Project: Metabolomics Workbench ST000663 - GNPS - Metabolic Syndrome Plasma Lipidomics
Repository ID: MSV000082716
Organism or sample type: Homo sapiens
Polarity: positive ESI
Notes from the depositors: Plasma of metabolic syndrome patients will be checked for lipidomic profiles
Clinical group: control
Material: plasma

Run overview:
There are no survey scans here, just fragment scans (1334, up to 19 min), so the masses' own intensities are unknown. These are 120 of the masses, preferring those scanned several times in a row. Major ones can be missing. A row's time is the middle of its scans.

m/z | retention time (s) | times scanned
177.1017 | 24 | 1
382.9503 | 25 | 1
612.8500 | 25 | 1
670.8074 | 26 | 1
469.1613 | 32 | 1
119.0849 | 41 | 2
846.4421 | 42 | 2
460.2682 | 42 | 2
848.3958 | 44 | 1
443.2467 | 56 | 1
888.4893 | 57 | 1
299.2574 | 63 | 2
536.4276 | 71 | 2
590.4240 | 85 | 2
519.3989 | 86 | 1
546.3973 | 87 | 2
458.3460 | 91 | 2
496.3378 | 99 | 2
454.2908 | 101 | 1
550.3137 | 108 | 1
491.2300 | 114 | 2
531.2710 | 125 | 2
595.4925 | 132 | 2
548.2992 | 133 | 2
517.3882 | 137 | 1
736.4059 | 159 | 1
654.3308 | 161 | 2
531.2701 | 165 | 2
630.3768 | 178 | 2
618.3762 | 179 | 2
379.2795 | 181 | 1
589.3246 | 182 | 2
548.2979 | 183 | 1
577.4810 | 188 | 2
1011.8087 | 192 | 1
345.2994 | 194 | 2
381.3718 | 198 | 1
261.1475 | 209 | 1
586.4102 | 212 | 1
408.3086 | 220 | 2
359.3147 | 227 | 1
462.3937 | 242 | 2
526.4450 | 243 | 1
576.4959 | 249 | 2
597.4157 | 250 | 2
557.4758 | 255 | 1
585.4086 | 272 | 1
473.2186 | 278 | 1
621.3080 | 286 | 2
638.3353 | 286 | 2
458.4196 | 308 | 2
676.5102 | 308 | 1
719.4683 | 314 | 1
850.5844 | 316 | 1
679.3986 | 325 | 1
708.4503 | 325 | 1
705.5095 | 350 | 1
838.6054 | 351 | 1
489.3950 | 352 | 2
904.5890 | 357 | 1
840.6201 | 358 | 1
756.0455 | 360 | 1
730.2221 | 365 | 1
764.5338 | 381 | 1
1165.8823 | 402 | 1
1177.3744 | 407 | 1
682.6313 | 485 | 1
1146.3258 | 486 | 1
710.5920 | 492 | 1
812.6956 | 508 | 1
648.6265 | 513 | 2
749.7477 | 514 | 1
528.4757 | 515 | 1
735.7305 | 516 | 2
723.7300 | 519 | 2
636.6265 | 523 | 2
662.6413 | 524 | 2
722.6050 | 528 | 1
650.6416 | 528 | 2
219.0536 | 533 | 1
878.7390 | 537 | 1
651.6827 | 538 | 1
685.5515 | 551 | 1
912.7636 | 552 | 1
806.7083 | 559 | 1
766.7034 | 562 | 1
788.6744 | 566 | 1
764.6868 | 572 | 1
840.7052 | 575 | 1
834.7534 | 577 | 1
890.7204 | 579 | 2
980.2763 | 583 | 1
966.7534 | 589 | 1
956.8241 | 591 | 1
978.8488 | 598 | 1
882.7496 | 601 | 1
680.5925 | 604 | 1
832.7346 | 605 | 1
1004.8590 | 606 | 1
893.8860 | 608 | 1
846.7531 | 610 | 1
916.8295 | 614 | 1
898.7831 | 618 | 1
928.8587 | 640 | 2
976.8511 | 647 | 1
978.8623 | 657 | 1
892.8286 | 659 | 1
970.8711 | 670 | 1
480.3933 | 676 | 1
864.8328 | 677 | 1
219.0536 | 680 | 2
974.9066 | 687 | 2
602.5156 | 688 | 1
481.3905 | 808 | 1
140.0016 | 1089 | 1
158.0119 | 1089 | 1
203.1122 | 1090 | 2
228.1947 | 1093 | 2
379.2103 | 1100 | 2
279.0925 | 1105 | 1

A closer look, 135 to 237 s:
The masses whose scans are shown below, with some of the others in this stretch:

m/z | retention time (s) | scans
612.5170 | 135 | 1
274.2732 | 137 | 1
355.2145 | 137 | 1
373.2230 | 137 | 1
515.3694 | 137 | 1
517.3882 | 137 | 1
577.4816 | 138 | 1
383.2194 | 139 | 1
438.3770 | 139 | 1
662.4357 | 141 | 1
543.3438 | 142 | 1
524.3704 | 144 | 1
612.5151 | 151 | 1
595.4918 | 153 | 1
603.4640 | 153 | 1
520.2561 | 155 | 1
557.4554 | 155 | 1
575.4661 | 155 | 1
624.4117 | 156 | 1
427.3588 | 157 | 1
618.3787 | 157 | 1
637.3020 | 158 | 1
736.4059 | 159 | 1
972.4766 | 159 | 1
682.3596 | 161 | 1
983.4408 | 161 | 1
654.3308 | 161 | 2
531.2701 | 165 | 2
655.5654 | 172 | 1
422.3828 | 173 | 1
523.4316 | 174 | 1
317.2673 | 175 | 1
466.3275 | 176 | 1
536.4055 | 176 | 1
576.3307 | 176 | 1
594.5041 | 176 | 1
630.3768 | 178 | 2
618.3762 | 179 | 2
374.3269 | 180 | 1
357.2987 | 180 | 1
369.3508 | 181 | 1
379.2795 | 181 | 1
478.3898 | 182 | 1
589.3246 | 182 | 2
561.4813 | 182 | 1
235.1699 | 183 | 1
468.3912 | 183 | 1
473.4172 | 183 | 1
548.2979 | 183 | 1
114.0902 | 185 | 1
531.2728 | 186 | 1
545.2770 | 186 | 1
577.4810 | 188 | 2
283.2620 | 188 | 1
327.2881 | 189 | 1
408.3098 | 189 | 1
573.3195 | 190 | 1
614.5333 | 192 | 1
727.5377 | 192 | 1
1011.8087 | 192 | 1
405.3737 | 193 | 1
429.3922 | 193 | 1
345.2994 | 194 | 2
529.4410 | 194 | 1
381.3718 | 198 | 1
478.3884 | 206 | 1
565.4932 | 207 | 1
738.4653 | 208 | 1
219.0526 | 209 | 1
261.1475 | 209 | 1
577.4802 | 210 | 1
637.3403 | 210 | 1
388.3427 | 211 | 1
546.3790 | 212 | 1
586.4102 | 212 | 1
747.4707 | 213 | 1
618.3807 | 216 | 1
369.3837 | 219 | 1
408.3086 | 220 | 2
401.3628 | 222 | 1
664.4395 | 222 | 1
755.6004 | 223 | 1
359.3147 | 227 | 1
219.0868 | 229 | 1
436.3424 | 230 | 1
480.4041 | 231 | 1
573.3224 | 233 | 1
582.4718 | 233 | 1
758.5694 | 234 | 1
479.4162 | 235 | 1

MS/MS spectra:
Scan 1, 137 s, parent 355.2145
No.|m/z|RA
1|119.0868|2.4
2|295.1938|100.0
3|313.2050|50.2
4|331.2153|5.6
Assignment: Losses from the precursor: C2H2O to 313.2050, C2H4O2 to 295.1938.

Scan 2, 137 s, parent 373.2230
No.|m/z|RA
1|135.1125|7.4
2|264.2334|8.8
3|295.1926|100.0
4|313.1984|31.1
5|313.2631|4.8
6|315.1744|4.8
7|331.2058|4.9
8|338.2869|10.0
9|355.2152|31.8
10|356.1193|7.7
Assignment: Losses from the precursor: H2O to 355.2152. Fragments with one fitting formula: 135.1125 C5H15N2O2+.

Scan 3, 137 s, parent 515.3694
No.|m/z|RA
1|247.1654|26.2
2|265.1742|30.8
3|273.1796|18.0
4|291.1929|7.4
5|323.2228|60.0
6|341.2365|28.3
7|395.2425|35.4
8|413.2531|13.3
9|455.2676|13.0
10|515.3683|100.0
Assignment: Best ion formula, uncertain: C30H52NaO5+. This scan alone may not settle the call.

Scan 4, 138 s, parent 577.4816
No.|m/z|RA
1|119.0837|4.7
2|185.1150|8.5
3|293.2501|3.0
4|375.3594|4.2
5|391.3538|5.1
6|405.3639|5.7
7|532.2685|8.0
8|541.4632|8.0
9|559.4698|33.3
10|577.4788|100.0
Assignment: Best ion formula, uncertain: C36H65O5+. This scan alone may not settle the call. Estimated probability 0.81.
Peak formulas, by exact mass:
541.4632: C36H61O3+ (loss of 2 H2O)
559.4698: C36H63O4+ (loss of H2O)
577.4788: C36H65O5+ (precursor)

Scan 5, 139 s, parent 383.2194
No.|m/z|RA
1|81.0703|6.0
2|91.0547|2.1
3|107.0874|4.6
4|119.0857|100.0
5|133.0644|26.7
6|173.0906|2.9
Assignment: Best ion formula, uncertain: C24H31O4+. This scan alone may not settle the call. Estimated probability 0.90.
Peak formulas, by exact mass:
81.0703: C6H9+
119.0857: C9H11+
133.0644: C9H9O+

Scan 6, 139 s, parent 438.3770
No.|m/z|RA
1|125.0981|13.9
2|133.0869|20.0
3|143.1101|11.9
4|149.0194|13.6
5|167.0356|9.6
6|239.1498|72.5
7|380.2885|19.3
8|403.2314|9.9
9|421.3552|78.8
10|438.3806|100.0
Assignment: C23H52NO6+; most likely C23H48O6 as [M+NH4]+. No structure assigned. Estimated probability 0.91. Class: Organooxygen compounds. This scan alone may not settle the call.
Peak formulas, by exact mass:
239.1498: C10H23O6+ (loss of C13H29N)
421.3552: C23H49O6+ (loss of NH3)
438.3806: C23H52NO6+ (precursor)
Chance of each structure for C23H48O6 [M+NH4]+:
2-[2-[2-[2-(2-tridecoxyethoxy)ethoxy]ethoxy]ethoxy]ethanol, CCCCCCCCCCCCCOCCOCCOCCOCCOCCO: 34%
something else: 66%

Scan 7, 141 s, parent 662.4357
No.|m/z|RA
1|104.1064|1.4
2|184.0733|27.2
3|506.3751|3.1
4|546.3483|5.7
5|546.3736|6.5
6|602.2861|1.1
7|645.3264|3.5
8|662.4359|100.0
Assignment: Fragments with one fitting formula: 104.1064 C5H14NO+. Formula candidates: C34H65NO9P+, score 0.14.

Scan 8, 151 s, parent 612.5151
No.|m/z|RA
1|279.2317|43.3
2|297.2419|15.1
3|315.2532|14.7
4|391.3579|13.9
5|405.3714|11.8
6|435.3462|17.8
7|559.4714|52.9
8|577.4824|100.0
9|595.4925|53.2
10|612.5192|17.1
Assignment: C36H70NO6+; most likely C36H66O6 as [M+NH4]+. No structure assigned. Estimated probability 0.86.
Peak formulas, by exact mass:
279.2317: C18H31O2+
297.2419: C18H33O3+
315.2532: C18H35O4+
391.3579: C26H47O2+
405.3714: C27H49O2+
559.4714: C36H63O4+ (loss of 2 H2O + NH3)
577.4824: C36H65O5+ (loss of H2O + NH3)
595.4925: C36H67O6+ (loss of NH3)
612.5192: C36H70NO6+ (precursor)

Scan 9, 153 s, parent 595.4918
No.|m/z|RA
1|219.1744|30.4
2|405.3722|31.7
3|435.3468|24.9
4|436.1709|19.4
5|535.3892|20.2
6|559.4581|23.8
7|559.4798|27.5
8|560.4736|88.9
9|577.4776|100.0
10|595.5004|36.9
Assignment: Elutes with scan 8, and together they fit one molecule, C36H66O6, as [M+NH4]+ there and [M+H]+ here. The ion is then C36H67O6+.

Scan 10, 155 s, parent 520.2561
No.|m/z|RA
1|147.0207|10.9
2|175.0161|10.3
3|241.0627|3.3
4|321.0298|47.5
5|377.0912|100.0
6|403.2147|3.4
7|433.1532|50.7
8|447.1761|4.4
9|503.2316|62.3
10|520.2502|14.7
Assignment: Losses from the precursor: NH3 to 503.2316.

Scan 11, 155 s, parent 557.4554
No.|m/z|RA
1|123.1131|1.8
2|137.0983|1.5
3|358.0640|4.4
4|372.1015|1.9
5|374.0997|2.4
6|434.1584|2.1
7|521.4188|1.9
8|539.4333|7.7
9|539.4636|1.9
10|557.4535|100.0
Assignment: Best ion formula, uncertain: C36H61O4+. This scan alone may not settle the call.

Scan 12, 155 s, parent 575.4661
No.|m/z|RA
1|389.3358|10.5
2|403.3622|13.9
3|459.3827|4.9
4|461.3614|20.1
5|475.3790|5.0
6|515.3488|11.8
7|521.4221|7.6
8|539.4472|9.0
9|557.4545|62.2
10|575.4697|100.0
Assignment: Best ion formula, uncertain: C36H63O5+. This scan alone may not settle the call. Estimated probability 0.81.
Peak formulas, by exact mass:
459.3827: C30H51O3+ (loss of C6H12O2)
461.3614: C29H49O4+ (loss of C7H14O)
475.3790: C30H51O4+ (loss of C6H12O)
521.4221: C32H57O5+ (loss of C4H6)
539.4472: C36H59O3+ (loss of 2 H2O)
557.4545: C36H61O4+ (loss of H2O)
575.4697: C36H63O5+ (precursor)

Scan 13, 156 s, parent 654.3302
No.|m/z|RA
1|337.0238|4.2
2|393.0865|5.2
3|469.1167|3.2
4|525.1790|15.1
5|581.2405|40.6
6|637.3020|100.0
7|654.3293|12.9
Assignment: [M+NH4]+ of C33H50O8P2; best candidate, uncertain: CC(C)(C)c1ccc(OP2(=O)OCC3(CO2)COP(=O)(Oc2ccc(C(C)(C)C)cc2C(C)(C)C)OC3)c(C(C)(C)C)c1. Estimated probability 0.63.
Peak formulas, by exact mass:
337.0238: C11H15O8P2+
393.0865: C15H23O8P2+
525.1790: C25H35O8P2+ (loss of C8H19N)
581.2405: C29H43O8P2+ (loss of C4H11N)
637.3020: C33H51O8P2+ (loss of NH3)
654.3293: C33H54NO8P2+ (precursor)
Chance of each structure for C33H50O8P2 [M+NH4]+:
CC(C)(C)c1ccc(OP2(=O)OCC3(CO2)COP(=O)(Oc2ccc(C(C)(C)C)cc2C(C)(C)C)OC3)c(C(C)(C)C)c1: 63%
something else: 37%

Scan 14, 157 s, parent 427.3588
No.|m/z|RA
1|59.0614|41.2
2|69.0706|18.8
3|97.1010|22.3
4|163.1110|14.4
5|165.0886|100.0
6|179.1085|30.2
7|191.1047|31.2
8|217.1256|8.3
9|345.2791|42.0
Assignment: Fragments with one fitting formula: 97.1010 C7H13+, 69.0706 C5H9+, 59.0614 C2H7N2+.

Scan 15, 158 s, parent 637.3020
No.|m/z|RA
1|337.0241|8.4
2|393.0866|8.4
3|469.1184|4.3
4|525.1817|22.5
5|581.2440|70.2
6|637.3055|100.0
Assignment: Appears at about the same time as scan 13, and together they fit one molecule, C33H50O8P2, as [M+NH4]+ there and [M+H]+ here. That would make the ion C33H51O8P2+.
Peak formulas, by exact mass:
393.0866: C15H23O8P2+
469.1184: C21H27O8P2+ (loss of C12H24)
525.1817: C25H35O8P2+ (loss of C8H16)
581.2440: C29H43O8P2+ (loss of C4H8)
637.3055: C33H51O8P2+ (precursor)

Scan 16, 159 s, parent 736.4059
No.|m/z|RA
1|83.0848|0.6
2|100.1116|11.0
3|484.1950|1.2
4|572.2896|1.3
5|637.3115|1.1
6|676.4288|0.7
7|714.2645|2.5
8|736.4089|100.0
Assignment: Fragments with one fitting formula: 100.1116 C6H14N+, 83.0848 C6H11+.

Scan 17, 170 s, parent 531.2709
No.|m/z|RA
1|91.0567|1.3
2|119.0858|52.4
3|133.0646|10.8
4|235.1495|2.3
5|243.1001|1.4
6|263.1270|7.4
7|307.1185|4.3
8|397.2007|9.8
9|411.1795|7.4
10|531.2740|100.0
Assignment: Fragments with one fitting formula: 119.0858 C9H11+. Formula candidates: C25H43N2O8S+, score 0.08.

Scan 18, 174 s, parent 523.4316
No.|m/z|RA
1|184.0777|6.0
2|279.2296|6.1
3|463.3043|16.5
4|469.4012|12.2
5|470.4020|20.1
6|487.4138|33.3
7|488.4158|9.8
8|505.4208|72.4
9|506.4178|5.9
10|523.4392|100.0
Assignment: Losses from the precursor: H2O to 505.4208, 2 H2O to 487.4138, 3 H2O to 469.4012. Formula candidates: C27H59N2O7+, score 0.09.

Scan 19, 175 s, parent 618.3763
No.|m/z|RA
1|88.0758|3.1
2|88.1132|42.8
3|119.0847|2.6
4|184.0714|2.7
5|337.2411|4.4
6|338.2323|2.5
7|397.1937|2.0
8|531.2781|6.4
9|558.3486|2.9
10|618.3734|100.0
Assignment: Fragments with one fitting formula: 119.0847 C9H11+, 88.0758 C4H10NO+.

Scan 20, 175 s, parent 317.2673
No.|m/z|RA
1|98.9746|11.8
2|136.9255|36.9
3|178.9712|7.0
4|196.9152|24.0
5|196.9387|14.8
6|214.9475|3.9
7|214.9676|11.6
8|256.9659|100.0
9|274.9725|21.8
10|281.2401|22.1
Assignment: C18H37O4+; most likely C18H36O4 as [M+H]+. No structure assigned. Some main peaks are unassigned, so the spectrum may be mixed.

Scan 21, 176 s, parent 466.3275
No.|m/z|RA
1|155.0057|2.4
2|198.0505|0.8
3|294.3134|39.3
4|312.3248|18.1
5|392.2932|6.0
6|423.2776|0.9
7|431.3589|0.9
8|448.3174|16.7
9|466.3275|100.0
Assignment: Ion formula C23H49NO6P+; adduct and structure open. This scan alone may not settle the call. Estimated probability 0.95.
Peak formulas, by exact mass:
312.3248: C20H42NO+ (loss of C3H7O5P)
392.2932: C20H43NO4P+ (loss of C3H6O2)
448.3174: C23H47NO5P+ (loss of H2O)
466.3275: C23H49NO6P+ (precursor)

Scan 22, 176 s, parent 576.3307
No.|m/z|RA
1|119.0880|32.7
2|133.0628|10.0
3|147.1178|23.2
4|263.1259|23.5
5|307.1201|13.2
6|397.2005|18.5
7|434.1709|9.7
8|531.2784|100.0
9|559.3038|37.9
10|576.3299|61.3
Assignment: Losses from the precursor: NH3 to 559.3038. Fragments with one fitting formula: 147.1178 C11H15+. Formula candidates: C30H51NNaO6S+, score 0.15.

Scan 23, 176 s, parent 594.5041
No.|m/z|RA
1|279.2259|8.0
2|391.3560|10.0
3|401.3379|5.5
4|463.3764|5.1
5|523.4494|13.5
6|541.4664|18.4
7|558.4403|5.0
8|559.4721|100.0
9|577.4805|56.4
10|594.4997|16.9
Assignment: C36H68NO5+; most likely C36H64O5 as [M+NH4]+. No structure assigned. Estimated probability 0.85.
Peak formulas, by exact mass:
391.3560: C26H47O2+
463.3764: C29H51O4+ (loss of C7H17NO)
523.4494: C36H59O2+
559.4721: C36H63O4+ (loss of H2O + NH3)
577.4805: C36H65O5+ (loss of NH3)

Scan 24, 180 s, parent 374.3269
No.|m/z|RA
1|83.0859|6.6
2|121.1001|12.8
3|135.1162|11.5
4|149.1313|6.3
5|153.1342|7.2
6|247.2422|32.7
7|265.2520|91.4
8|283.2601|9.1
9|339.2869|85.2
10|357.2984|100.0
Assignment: Likely the lipid MG 18:1 (C21H40O4, [M+NH4]+). Estimated probability 0.90.
Peak formulas, by exact mass:
83.0859: C6H11+
135.1162: C10H15+
247.2422: C18H31+
265.2520: C18H33O+
357.2984: C21H41O4+ (loss of NH3)

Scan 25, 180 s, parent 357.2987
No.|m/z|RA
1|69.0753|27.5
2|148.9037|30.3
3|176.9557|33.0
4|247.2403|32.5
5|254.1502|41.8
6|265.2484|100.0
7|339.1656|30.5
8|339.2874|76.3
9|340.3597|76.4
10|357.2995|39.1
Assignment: Elutes with scan 24, and the two masses fit one molecule, C21H40O4, as [M+NH4]+ there and [M+H]+ here. That would make the ion C21H41O4+.

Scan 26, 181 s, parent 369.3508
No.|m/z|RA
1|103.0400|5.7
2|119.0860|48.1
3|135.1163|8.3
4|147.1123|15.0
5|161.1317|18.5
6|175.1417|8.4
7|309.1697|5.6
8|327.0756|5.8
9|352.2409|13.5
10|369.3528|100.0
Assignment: Ion formula C27H45+; adduct and structure open. Estimated probability 0.94.
Peak formulas, by exact mass:
119.0860: C9H11+
135.1163: C10H15+
161.1317: C12H17+
369.3528: C27H45+ (precursor)

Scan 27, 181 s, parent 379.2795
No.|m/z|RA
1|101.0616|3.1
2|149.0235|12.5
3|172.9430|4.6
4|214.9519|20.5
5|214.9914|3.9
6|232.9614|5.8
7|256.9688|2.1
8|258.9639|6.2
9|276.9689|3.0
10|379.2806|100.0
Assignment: Appears at about the same time as scan 24, and the two masses fit one molecule, C21H40O4, as [M+NH4]+ there and [M+Na]+ here. So this ion is probably C21H40NaO4+.

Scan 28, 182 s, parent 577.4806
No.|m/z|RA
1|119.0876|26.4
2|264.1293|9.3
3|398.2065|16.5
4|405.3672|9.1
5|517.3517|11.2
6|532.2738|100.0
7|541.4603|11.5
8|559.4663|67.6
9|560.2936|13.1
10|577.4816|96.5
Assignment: Best ion formula, uncertain: C36H65O5+. This scan alone may not settle the call.

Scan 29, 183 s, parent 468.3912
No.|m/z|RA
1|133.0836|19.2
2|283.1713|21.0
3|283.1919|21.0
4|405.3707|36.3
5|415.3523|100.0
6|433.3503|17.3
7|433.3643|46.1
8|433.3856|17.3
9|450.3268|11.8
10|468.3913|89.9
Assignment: Best ion formula, uncertain: C24H54NO7+. This scan alone may not settle the call.

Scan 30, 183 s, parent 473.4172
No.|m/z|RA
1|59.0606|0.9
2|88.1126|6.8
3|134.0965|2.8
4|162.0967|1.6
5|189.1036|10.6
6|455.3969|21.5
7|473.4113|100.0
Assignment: Fragments with one fitting formula: 134.0965 C9H12N+, 88.1126 C5H14N+.

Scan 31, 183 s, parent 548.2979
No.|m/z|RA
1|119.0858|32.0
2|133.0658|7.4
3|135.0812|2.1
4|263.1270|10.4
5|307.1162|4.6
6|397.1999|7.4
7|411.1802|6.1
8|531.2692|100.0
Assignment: C33H42NO6+; most likely C33H38O6 as [M+NH4]+. No structure assigned.

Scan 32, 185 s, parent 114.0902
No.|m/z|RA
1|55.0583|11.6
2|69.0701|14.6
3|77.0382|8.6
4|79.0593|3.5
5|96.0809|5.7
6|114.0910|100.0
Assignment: Losses from the precursor: H2O to 96.0809, CH3NO to 69.0701. Fragments with one fitting formula: 96.0809 C6H10N+, 69.0701 C5H9+.

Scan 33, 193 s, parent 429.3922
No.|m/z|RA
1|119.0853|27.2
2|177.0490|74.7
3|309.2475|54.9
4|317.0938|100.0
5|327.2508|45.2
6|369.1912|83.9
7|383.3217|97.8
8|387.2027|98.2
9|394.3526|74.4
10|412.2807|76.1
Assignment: Fragments with one fitting formula: 119.0853 C9H11+.

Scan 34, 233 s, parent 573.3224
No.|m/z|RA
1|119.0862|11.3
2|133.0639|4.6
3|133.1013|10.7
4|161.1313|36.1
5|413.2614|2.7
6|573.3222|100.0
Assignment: Fragments with one fitting formula: 133.1013 C10H13+, 119.0862 C9H11+.

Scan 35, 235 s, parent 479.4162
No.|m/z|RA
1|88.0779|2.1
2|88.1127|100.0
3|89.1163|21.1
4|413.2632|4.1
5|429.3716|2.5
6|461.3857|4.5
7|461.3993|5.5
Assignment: Fragments with one fitting formula: 88.1127 C5H14N+. Formula candidates: C29H55N2O3+, score 0.10.

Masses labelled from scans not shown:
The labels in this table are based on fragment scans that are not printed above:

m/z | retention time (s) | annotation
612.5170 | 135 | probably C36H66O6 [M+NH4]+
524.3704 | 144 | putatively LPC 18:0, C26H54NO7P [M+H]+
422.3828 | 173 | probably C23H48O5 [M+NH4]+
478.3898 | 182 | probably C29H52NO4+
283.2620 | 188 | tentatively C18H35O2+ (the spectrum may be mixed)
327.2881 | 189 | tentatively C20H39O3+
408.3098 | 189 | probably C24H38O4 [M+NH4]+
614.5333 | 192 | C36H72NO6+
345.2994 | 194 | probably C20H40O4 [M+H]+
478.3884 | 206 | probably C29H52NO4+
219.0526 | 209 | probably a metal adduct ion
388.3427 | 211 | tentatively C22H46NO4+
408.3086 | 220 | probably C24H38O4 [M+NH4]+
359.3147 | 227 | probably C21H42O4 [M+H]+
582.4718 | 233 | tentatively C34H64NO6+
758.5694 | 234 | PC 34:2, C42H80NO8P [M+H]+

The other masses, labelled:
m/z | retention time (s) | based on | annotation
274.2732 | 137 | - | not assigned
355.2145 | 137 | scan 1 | not assigned
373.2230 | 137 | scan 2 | not assigned
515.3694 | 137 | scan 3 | tentatively C30H52NaO5+
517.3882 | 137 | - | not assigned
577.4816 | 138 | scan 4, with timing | probably [M+H-H2O]+ of the molecule that gives 612.5170 (C36H66O6)
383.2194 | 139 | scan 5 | tentatively C24H31O4+
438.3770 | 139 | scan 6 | probably C23H48O6 [M+NH4]+
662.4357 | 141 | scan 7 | not assigned
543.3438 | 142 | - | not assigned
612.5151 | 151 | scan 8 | probably C36H66O6 [M+NH4]+
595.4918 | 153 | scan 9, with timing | probably [M+H]+ of the molecule that gives 612.5151 (C36H66O6)
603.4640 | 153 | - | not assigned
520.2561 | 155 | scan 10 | not assigned
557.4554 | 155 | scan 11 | tentatively C36H61O4+
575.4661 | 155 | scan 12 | tentatively C36H63O5+
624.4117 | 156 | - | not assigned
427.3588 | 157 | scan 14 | not assigned
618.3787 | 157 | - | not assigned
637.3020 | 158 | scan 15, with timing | probably [M+H]+ of the molecule that gives 654.3308 (C33H50O8P2), usually a lab contaminant
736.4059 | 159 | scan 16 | not assigned
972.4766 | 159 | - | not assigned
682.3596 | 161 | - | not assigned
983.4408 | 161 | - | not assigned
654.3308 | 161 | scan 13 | tentatively CC(C)(C)c1ccc(OP2(=O)OCC3(CO2)COP(=O)(Oc2ccc(C(C)(C)C)cc2C(C)(C)C)OC3)c(C(C)(C)C)c1, C33H50O8P2 [M+NH4]+, usually a lab contaminant
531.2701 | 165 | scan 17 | not assigned
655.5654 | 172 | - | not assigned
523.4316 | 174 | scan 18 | not assigned
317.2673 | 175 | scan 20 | probably C18H36O4 [M+H]+ (the spectrum may be mixed)
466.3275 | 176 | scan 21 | probably C23H49NO6P+
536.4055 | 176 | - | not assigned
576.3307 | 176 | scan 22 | not assigned
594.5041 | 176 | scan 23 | probably C36H64O5 [M+NH4]+
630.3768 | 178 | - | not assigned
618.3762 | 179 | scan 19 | not assigned
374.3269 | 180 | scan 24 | likely MG 18:1, C21H40O4 [M+NH4]+
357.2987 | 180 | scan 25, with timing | probably [M+H]+ of the molecule that gives 374.3269 (likely MG 18:1)
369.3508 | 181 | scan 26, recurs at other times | C27H45+ (perhaps background, or a peak's tail)
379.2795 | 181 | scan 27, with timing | probably [M+Na]+ of the molecule that gives 374.3269 (likely MG 18:1)
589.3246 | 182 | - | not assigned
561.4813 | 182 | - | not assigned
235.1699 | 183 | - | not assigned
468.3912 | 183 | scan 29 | tentatively C24H54NO7+
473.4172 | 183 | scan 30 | not assigned
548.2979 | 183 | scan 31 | probably C33H38O6 [M+NH4]+
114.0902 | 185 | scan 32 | not assigned
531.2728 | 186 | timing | probably [M+H]+ of the molecule that gives 548.2979 (C33H38O6)
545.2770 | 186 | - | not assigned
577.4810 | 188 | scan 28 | tentatively C36H65O5+
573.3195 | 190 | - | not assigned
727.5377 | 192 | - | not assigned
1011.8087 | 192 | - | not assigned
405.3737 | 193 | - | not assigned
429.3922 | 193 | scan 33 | not assigned
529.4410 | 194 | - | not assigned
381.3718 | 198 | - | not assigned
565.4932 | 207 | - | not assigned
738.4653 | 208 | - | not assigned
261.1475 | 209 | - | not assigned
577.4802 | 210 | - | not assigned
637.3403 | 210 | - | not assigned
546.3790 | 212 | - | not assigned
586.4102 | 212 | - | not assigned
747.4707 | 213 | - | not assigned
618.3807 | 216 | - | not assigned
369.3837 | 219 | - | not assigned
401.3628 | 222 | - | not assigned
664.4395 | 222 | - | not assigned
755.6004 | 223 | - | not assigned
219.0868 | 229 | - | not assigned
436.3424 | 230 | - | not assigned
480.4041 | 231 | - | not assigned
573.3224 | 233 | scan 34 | not assigned
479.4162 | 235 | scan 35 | not assigned

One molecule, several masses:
- At 135 s, 2 masses probably come from one molecule, C36H66O6: 612.5170 [M+NH4]+ and 577.4816 [M+H-H2O]+.
- At 151 s, 2 masses probably come from one molecule, C36H66O6: 612.5151 [M+NH4]+ and 595.4918 [M+H]+.
- At 161 s, 2 masses probably come from one molecule, tentatively CC(C)(C)c1ccc(OP2(=O)OCC3(CO2)COP(=O)(Oc2ccc(C(C)(C)C)cc2C(C)(C)C)OC3)c(C(C)(C)C)c1 (C33H50O8P2), usually a lab contaminant: 654.3308 [M+NH4]+ and 637.3020 [M+H]+.
- At 180 s, 3 masses probably come from one molecule, likely MG 18:1 (C21H40O4): 374.3269 [M+NH4]+, 357.2987 [M+H]+ and 379.2795 [M+Na]+.
- At 183 s, 2 masses probably come from one molecule, C33H38O6: 548.2979 [M+NH4]+ and 531.2728 [M+H]+.